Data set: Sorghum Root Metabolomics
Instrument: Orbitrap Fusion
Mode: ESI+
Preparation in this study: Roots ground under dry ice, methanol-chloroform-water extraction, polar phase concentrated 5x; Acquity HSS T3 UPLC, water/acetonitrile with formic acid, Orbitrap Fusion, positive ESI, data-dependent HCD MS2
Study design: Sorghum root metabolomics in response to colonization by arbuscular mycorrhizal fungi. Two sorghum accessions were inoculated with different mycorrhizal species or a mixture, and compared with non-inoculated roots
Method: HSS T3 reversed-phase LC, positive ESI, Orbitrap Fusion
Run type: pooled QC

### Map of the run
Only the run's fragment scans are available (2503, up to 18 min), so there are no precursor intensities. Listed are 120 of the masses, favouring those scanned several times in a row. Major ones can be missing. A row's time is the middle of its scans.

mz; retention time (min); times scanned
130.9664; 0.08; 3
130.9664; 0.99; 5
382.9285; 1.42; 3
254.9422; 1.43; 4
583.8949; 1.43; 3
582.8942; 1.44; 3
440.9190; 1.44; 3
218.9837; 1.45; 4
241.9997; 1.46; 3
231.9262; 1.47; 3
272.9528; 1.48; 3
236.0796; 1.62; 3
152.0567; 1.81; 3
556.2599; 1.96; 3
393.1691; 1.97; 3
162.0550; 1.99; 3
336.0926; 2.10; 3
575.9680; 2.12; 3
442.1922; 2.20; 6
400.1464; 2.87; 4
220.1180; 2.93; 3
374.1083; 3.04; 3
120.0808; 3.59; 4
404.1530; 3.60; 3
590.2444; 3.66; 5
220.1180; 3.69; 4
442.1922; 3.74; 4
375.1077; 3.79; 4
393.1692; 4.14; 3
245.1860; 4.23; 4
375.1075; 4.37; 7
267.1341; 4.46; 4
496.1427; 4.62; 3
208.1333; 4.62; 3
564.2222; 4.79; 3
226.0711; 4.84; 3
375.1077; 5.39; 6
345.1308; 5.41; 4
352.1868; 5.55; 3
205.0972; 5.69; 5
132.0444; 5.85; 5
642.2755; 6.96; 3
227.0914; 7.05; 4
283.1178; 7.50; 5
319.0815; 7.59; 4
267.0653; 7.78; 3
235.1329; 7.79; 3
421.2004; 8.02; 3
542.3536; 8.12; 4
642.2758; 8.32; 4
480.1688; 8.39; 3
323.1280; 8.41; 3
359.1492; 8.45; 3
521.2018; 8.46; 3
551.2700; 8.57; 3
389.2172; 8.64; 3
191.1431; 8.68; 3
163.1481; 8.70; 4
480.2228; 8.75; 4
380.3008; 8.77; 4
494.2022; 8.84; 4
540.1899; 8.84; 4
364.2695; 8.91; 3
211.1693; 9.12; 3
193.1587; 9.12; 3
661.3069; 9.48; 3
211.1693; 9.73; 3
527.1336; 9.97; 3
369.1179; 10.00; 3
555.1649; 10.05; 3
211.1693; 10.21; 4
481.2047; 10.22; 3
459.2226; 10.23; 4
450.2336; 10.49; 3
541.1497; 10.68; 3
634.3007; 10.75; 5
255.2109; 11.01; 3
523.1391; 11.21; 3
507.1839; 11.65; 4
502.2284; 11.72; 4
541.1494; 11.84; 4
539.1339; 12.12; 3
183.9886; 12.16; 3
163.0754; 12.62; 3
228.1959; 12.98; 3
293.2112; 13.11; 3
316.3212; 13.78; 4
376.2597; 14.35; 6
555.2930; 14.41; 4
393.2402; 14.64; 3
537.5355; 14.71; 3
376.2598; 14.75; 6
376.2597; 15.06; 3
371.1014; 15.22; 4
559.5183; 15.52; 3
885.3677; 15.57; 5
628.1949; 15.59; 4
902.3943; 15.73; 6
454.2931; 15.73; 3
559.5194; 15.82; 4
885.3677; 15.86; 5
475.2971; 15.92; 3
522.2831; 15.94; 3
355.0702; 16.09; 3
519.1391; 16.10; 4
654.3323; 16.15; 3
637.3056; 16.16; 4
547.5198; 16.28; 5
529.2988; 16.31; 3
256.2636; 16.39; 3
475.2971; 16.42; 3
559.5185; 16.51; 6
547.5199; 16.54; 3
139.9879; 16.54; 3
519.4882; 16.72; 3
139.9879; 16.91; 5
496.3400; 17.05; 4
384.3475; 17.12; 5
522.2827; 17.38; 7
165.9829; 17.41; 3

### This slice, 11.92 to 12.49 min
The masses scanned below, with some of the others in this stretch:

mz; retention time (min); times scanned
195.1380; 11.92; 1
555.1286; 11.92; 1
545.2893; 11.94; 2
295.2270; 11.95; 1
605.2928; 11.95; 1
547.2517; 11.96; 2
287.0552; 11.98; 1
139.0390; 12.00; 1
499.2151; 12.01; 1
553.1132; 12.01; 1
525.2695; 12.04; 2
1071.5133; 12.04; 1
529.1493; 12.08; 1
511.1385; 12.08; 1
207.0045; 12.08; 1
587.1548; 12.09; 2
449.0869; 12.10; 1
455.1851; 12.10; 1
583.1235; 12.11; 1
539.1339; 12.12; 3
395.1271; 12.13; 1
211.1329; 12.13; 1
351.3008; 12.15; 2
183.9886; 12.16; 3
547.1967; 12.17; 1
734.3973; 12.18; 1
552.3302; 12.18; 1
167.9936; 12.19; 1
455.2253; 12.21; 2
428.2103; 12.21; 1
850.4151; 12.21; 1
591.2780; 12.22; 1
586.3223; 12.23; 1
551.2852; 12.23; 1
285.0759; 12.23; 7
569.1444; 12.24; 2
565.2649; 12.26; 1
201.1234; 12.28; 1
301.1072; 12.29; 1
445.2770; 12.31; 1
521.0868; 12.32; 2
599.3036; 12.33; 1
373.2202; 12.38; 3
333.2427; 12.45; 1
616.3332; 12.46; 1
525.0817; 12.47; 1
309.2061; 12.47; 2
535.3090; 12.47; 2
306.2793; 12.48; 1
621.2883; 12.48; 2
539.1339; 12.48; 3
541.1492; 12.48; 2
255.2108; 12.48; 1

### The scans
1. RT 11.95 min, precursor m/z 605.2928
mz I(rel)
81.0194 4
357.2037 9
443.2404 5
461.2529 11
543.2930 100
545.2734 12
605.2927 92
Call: C30H46NaO11+; most likely C30H46O11 as [M+Na]+. No structure assigned.

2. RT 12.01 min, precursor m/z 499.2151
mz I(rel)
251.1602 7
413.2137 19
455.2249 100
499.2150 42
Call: C22H36NaO11+; most likely C22H36O11 as [M+Na]+. No structure assigned.

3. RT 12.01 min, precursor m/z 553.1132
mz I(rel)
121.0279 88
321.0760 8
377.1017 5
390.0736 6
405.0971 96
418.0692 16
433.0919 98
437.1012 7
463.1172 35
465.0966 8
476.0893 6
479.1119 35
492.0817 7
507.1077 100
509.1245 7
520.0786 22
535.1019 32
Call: C31H21O10+; most likely C31H20O10 as [M+H]+. No structure assigned.

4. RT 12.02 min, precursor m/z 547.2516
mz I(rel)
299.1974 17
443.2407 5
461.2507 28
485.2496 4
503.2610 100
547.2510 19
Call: C27H40NaO10+; most likely C27H40O10 as [M+Na]+. No structure assigned.
Peak formulas, by exact mass:
- 547.2510 = C27H40NaO10+ (precursor)
- 503.2610 = C26H40NaO8+ (CO2 lost)
- 485.2496 = C26H38NaO7+ (CH2O3 lost)
- 461.2507 = C26H37O7+ (CH3NaO3 lost)
- 443.2407 = C26H35O6+
- 299.1974 = C18H28NaO2+

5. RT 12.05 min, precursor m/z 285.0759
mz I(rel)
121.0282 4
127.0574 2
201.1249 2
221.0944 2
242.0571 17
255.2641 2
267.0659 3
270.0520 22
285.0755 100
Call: [M+H]+ of C16H12O5; a weak lead is Acacetin, COc1ccc(-c2cc(=O)c3c(O)cc(O)cc3o2)cc1 or something close to it.
Peak formulas, by exact mass:
- 285.0755 = C16H13O5+ (precursor)
- 270.0520 = C15H10O5+•
- 242.0571 = C14H10O4+•
- 121.0282 = C7H5O2+
Ranked candidates for C16H12O5 [M+H]+:
- Acacetin, COc1ccc(-c2cc(=O)c3c(O)cc(O)cc3o2)cc1, p=0.10
- Genkwanin, COc1cc(O)c2c(=O)cc(-c3ccc(O)cc3)oc2c1, p=0.08
- not listed, p=0.82

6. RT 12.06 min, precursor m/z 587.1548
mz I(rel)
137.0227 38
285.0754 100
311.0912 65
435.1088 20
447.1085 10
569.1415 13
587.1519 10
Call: Tentative composition C32H27O11+.
Peak formulas, by exact mass:
- 587.1519 = C32H27O11+ (precursor)
- 569.1415 = C32H25O10+ (H2O lost)
- 285.0754 = C16H13O5+
- 137.0227 = C7H5O3+

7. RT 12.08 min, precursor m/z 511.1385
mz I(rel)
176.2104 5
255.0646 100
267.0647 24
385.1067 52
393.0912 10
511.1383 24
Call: Tentative composition C30H23O8+.
Peak formulas, by exact mass:
- 511.1383 = C30H23O8+ (precursor)
- 385.1067 = C24H17O5+
- 267.0647 = C16H11O4+
- 255.0646 = C15H11O4+

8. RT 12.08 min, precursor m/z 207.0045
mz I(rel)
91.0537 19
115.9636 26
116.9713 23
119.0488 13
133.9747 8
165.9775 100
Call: Formula candidates: C9H7N2S2+, score 0.78. The first would be C9H6N2S2 as [M+H]+. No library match.

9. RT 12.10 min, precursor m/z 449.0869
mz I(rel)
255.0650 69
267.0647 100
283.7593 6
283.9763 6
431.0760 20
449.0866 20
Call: Formula candidates: C19H22NaO9S+, score 0.37. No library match.

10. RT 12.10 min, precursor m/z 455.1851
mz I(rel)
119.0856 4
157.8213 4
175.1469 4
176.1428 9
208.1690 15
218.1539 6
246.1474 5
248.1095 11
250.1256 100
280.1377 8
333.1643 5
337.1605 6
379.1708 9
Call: Tentative composition C21H31N2O7S+.
Peak formulas, by exact mass:
- 333.1643 = C14H25N2O7+
- 280.1377 = C11H22NO7+
- 250.1256 = C14H20NOS+
- 248.1095 = C14H18NOS+
- 246.1474 = C15H20NO2+
- 218.1539 = C14H20NO+
- 208.1690 = C13H22NO+
- 176.1428 = C12H18N+
- 175.1469 = C13H19+
- 119.0856 = C9H11+
Ranked candidates for C21H30N2O7S [M+H]+:
- CCc1cccc(C)c1N(C(=O)CSCC(NC(=O)CC(=O)O)C(=O)O)C(C)COC, p=0.48
- not listed, p=0.52

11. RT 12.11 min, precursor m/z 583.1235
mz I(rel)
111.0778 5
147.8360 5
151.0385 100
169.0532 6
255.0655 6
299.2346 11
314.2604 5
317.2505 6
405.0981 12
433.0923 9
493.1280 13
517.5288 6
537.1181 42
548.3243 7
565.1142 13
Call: Formula candidates: C30H25ClN2NaO7+, score 0.37. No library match.

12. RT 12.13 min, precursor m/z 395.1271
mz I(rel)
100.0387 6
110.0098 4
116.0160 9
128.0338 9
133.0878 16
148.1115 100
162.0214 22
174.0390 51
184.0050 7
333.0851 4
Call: Formula candidates: C18H23N2O6S+, score 0.64. The first would be C18H22N2O6S as [M+H]+. If C18H23N2O6S+: fragment formulas: 184.0050 C7H6NO3S+, 174.0390 C6H8NO5+, 162.0214 C5H8NO3S+, 148.1115 C10H14N+, 128.0338 C5H6NO3+, 116.0160 C4H6NOS+, 100.0387 C4H6NO2+. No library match.

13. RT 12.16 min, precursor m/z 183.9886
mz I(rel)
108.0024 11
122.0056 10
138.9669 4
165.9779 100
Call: [M+H]+ of C7H5NOS2; best candidate, uncertain: 2-hydroxysulfanyl-1,3-benzothiazole, OSc1nc2ccccc2s1.
Peak formulas, by exact mass:
- 165.9779 = C7H4NS2+ (H2O lost)
- 122.0056 = C6H4NS+ (CH2OS lost)
- 108.0024 = C6H4S+•
Ranked candidates for C7H5NOS2 [M+H]+:
- 2-hydroxysulfanyl-1,3-benzothiazole, OSc1nc2ccccc2s1, p=0.58
- not listed, p=0.42

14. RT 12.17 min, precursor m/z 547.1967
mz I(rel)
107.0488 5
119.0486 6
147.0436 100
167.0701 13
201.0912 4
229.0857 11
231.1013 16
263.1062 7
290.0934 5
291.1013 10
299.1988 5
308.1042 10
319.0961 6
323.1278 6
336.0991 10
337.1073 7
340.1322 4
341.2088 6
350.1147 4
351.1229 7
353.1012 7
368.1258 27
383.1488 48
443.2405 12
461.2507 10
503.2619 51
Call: Tentative composition C31H31O9+.
Peak formulas, by exact mass:
- 353.1012 = C20H17O6+
- 319.0961 = C20H15O4+
- 291.1013 = C19H15O3+
- 263.1062 = C18H15O2+
- 231.1013 = C14H15O3+
- 229.0857 = C14H13O3+
- 201.0912 = C13H13O2+
- 167.0701 = C9H11O3+
- 147.0436 = C9H7O2+
- 119.0486 = C8H7O+
- 107.0488 = C7H7O+

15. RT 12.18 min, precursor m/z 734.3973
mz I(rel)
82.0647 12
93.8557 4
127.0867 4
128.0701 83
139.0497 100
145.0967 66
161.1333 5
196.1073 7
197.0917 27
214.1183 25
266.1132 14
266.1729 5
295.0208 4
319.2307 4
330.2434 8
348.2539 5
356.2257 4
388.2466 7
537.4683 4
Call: Low-mass fragments fit 145.0967 C6H13N2O2+, 139.0497 C6H7N2O2+, 128.0701 C6H10NO2+, 82.0647 C5H8N+. No confident formula. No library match.

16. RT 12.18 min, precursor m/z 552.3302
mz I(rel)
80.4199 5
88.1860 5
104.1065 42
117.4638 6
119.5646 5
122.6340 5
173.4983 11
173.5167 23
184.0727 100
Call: Tentative composition C26H51NO9P+.
Peak formulas, by exact mass:
- 184.0727 = C5H15NO4P+
- 104.1065 = C5H14NO+

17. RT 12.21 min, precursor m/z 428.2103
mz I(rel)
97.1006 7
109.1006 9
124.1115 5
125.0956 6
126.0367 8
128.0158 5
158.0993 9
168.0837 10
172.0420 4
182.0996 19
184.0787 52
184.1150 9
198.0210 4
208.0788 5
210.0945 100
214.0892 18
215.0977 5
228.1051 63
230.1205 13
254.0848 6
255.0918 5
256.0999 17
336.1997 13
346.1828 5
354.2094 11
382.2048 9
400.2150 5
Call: Tentative composition C21H34NO6S+.
Peak formulas, by exact mass:
- 354.2094 = C19H32NO3S+ (C2H2O3 lost)
- 346.1828 = C20H28NO2S+
- 256.0999 = C12H18NO3S+
- 230.1205 = C11H20NO2S+
- 228.1051 = C11H18NO2S+
- 214.0892 = C10H16NO2S+
- 210.0945 = C11H16NOS+
- 208.0788 = C11H14NOS+
- 198.0210 = C8H8NO3S+
- 184.1150 = C10H18NS+
- 184.0787 = C9H14NOS+
- 182.0996 = C10H16NS+
- 172.0420 = C7H10NO2S+
- 168.0837 = C9H14NS+
- 158.0993 = C8H16NS+
- 128.0158 = C5H6NOS+
- 126.0367 = C6H8NS+
- 125.0956 = C8H13O+
- 124.1115 = C8H14N+
- 109.1006 = C8H13+
- 97.1006 = C7H13+

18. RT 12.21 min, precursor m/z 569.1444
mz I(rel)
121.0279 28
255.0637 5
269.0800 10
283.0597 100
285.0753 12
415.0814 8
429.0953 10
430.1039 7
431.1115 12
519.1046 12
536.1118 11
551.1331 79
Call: C32H25O10+; most likely C32H24O10 as [M+H]+. No structure assigned.
Peak formulas, by exact mass:
- 551.1331 = C32H23O9+ (H2O lost)
- 519.1046 = C31H19O8+
- 431.1115 = C25H19O7+
- 429.0953 = C25H17O7+
- 285.0753 = C16H13O5+
- 283.0597 = C16H11O5+
- 269.0800 = C16H13O4+
- 255.0637 = C15H11O4+
- 121.0279 = C7H5O2+

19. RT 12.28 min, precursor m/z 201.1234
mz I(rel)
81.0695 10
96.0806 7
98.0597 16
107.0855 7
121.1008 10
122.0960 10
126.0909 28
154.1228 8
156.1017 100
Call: Ion formula C9H17N2O3+; adduct and structure open.
Peak formulas, by exact mass:
- 156.1017 = C8H14NO2+ (CH3NO lost)
- 126.0909 = C7H12NO+ (C2H5NO2 lost)
- 122.0960 = C8H12N+ (CH5NO3 lost)
- 107.0855 = C8H11+ (CH6N2O3 lost)
- 98.0597 = C5H8NO+
- 96.0806 = C6H10N+
- 81.0695 = C6H9+

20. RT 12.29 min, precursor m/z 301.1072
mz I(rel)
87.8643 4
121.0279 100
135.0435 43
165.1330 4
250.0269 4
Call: Ion formula C17H17O5+; adduct and structure open.
Peak formulas, by exact mass:
- 135.0435 = C8H7O2+
- 121.0279 = C7H5O2+

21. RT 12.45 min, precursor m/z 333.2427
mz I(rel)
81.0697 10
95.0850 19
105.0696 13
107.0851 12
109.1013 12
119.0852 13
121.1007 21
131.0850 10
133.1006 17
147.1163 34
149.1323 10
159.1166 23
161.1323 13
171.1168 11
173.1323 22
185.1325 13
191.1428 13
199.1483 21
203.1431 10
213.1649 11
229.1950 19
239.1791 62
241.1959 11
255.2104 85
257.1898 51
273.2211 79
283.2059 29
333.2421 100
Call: Ion formula C21H33O3+; adduct and structure open.
Peak formulas, by exact mass:
- 333.2421 = C21H33O3+ (precursor)
- 273.2211 = C19H29O+ (C2H4O2 lost)
- 257.1898 = C18H25O+ (C3H8O2 lost)
- 255.2104 = C19H27+ (C2H6O3 lost)
- 239.1791 = C18H23+
- 229.1950 = C17H25+
- 203.1431 = C14H19O+
- 199.1483 = C15H19+
- 191.1428 = C13H19O+
- 185.1325 = C14H17+
- 173.1323 = C13H17+
- 171.1168 = C13H15+
- 161.1323 = C12H17+
- 159.1166 = C12H15+
- 149.1323 = C11H17+
- 147.1163 = C11H15+
- 133.1006 = C10H13+
- 131.0850 = C10H11+
- 121.1007 = C9H13+
- 119.0852 = C9H11+
- 109.1013 = C8H13+
- 107.0851 = C8H11+
- 105.0696 = C8H9+
- 95.0850 = C7H11+
- 81.0697 = C6H9+

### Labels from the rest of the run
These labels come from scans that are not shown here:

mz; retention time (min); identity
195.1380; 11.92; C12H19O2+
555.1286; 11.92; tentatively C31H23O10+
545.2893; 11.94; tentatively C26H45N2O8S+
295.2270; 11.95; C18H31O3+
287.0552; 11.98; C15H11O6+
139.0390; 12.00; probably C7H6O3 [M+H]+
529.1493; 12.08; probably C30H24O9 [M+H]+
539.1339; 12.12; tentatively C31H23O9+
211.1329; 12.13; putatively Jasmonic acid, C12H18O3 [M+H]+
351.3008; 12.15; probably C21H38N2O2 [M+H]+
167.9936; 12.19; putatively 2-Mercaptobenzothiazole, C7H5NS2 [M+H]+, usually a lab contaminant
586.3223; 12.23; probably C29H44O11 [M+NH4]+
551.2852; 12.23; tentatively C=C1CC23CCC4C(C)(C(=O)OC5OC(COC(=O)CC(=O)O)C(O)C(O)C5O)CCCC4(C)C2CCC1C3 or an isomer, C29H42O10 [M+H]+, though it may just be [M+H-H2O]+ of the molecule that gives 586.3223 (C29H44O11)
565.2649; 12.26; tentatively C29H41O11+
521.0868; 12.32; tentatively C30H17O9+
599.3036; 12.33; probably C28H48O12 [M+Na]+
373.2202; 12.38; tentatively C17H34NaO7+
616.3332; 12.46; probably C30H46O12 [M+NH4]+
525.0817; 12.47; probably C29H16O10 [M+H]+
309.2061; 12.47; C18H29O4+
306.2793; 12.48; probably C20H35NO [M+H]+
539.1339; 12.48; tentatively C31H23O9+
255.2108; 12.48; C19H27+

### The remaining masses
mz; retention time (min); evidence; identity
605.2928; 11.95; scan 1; probably C30H46O11 [M+Na]+
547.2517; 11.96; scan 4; probably C27H40O10 [M+Na]+
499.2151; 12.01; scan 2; probably C22H36O11 [M+Na]+
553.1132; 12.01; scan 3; probably C31H20O10 [M+H]+
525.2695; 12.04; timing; probably [M+H]+ of the molecule that gives 547.2517 (C27H40O10)
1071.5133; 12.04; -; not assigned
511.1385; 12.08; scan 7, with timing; probably [M+H-H2O]+ of the molecule that gives 529.1493 (C30H24O9)
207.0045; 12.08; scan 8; not assigned
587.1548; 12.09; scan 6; tentatively C32H27O11+
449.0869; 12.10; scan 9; not assigned
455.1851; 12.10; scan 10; tentatively C21H31N2O7S+
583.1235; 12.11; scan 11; not assigned
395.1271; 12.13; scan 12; not assigned
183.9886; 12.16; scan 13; tentatively 2-hydroxysulfanyl-1,3-benzothiazole, C7H5NOS2 [M+H]+, usually a lab contaminant
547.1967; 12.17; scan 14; tentatively C31H31O9+
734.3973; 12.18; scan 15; not assigned
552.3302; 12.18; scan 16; tentatively C26H51NO9P+
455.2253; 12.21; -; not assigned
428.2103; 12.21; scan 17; tentatively C21H34NO6S+
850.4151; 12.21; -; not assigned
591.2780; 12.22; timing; probably [M+Na]+ of the molecule that gives 586.3223 (C29H44O11)
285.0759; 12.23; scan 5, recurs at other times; tentatively Acacetin or an isomer, C16H12O5 [M+H]+ (perhaps background, or a peak's tail)
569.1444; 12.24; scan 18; probably C32H24O10 [M+H]+
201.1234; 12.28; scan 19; C9H17N2O3+
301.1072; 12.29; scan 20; C17H17O5+
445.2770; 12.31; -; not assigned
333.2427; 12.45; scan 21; C21H33O3+
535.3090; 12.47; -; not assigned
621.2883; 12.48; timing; probably [M+Na]+ of the molecule that gives 616.3332 (C30H46O12)
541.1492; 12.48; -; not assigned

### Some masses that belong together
- At 11.96 min, 2 masses probably come from one molecule, C27H40O10: 547.2517 [M+Na]+ and 525.2695 [M+H]+.
- At 12.08 min, 2 masses probably come from one molecule, C30H24O9: 529.1493 [M+H]+ and 511.1385 [M+H-H2O]+.
- At 12.23 min, 2 masses probably come from one molecule, C29H44O11: 586.3223 [M+NH4]+ and 591.2780 [M+Na]+.
- At 12.46 min, 2 masses probably come from one molecule, C30H46O12: 616.3332 [M+NH4]+ and 621.2883 [M+Na]+.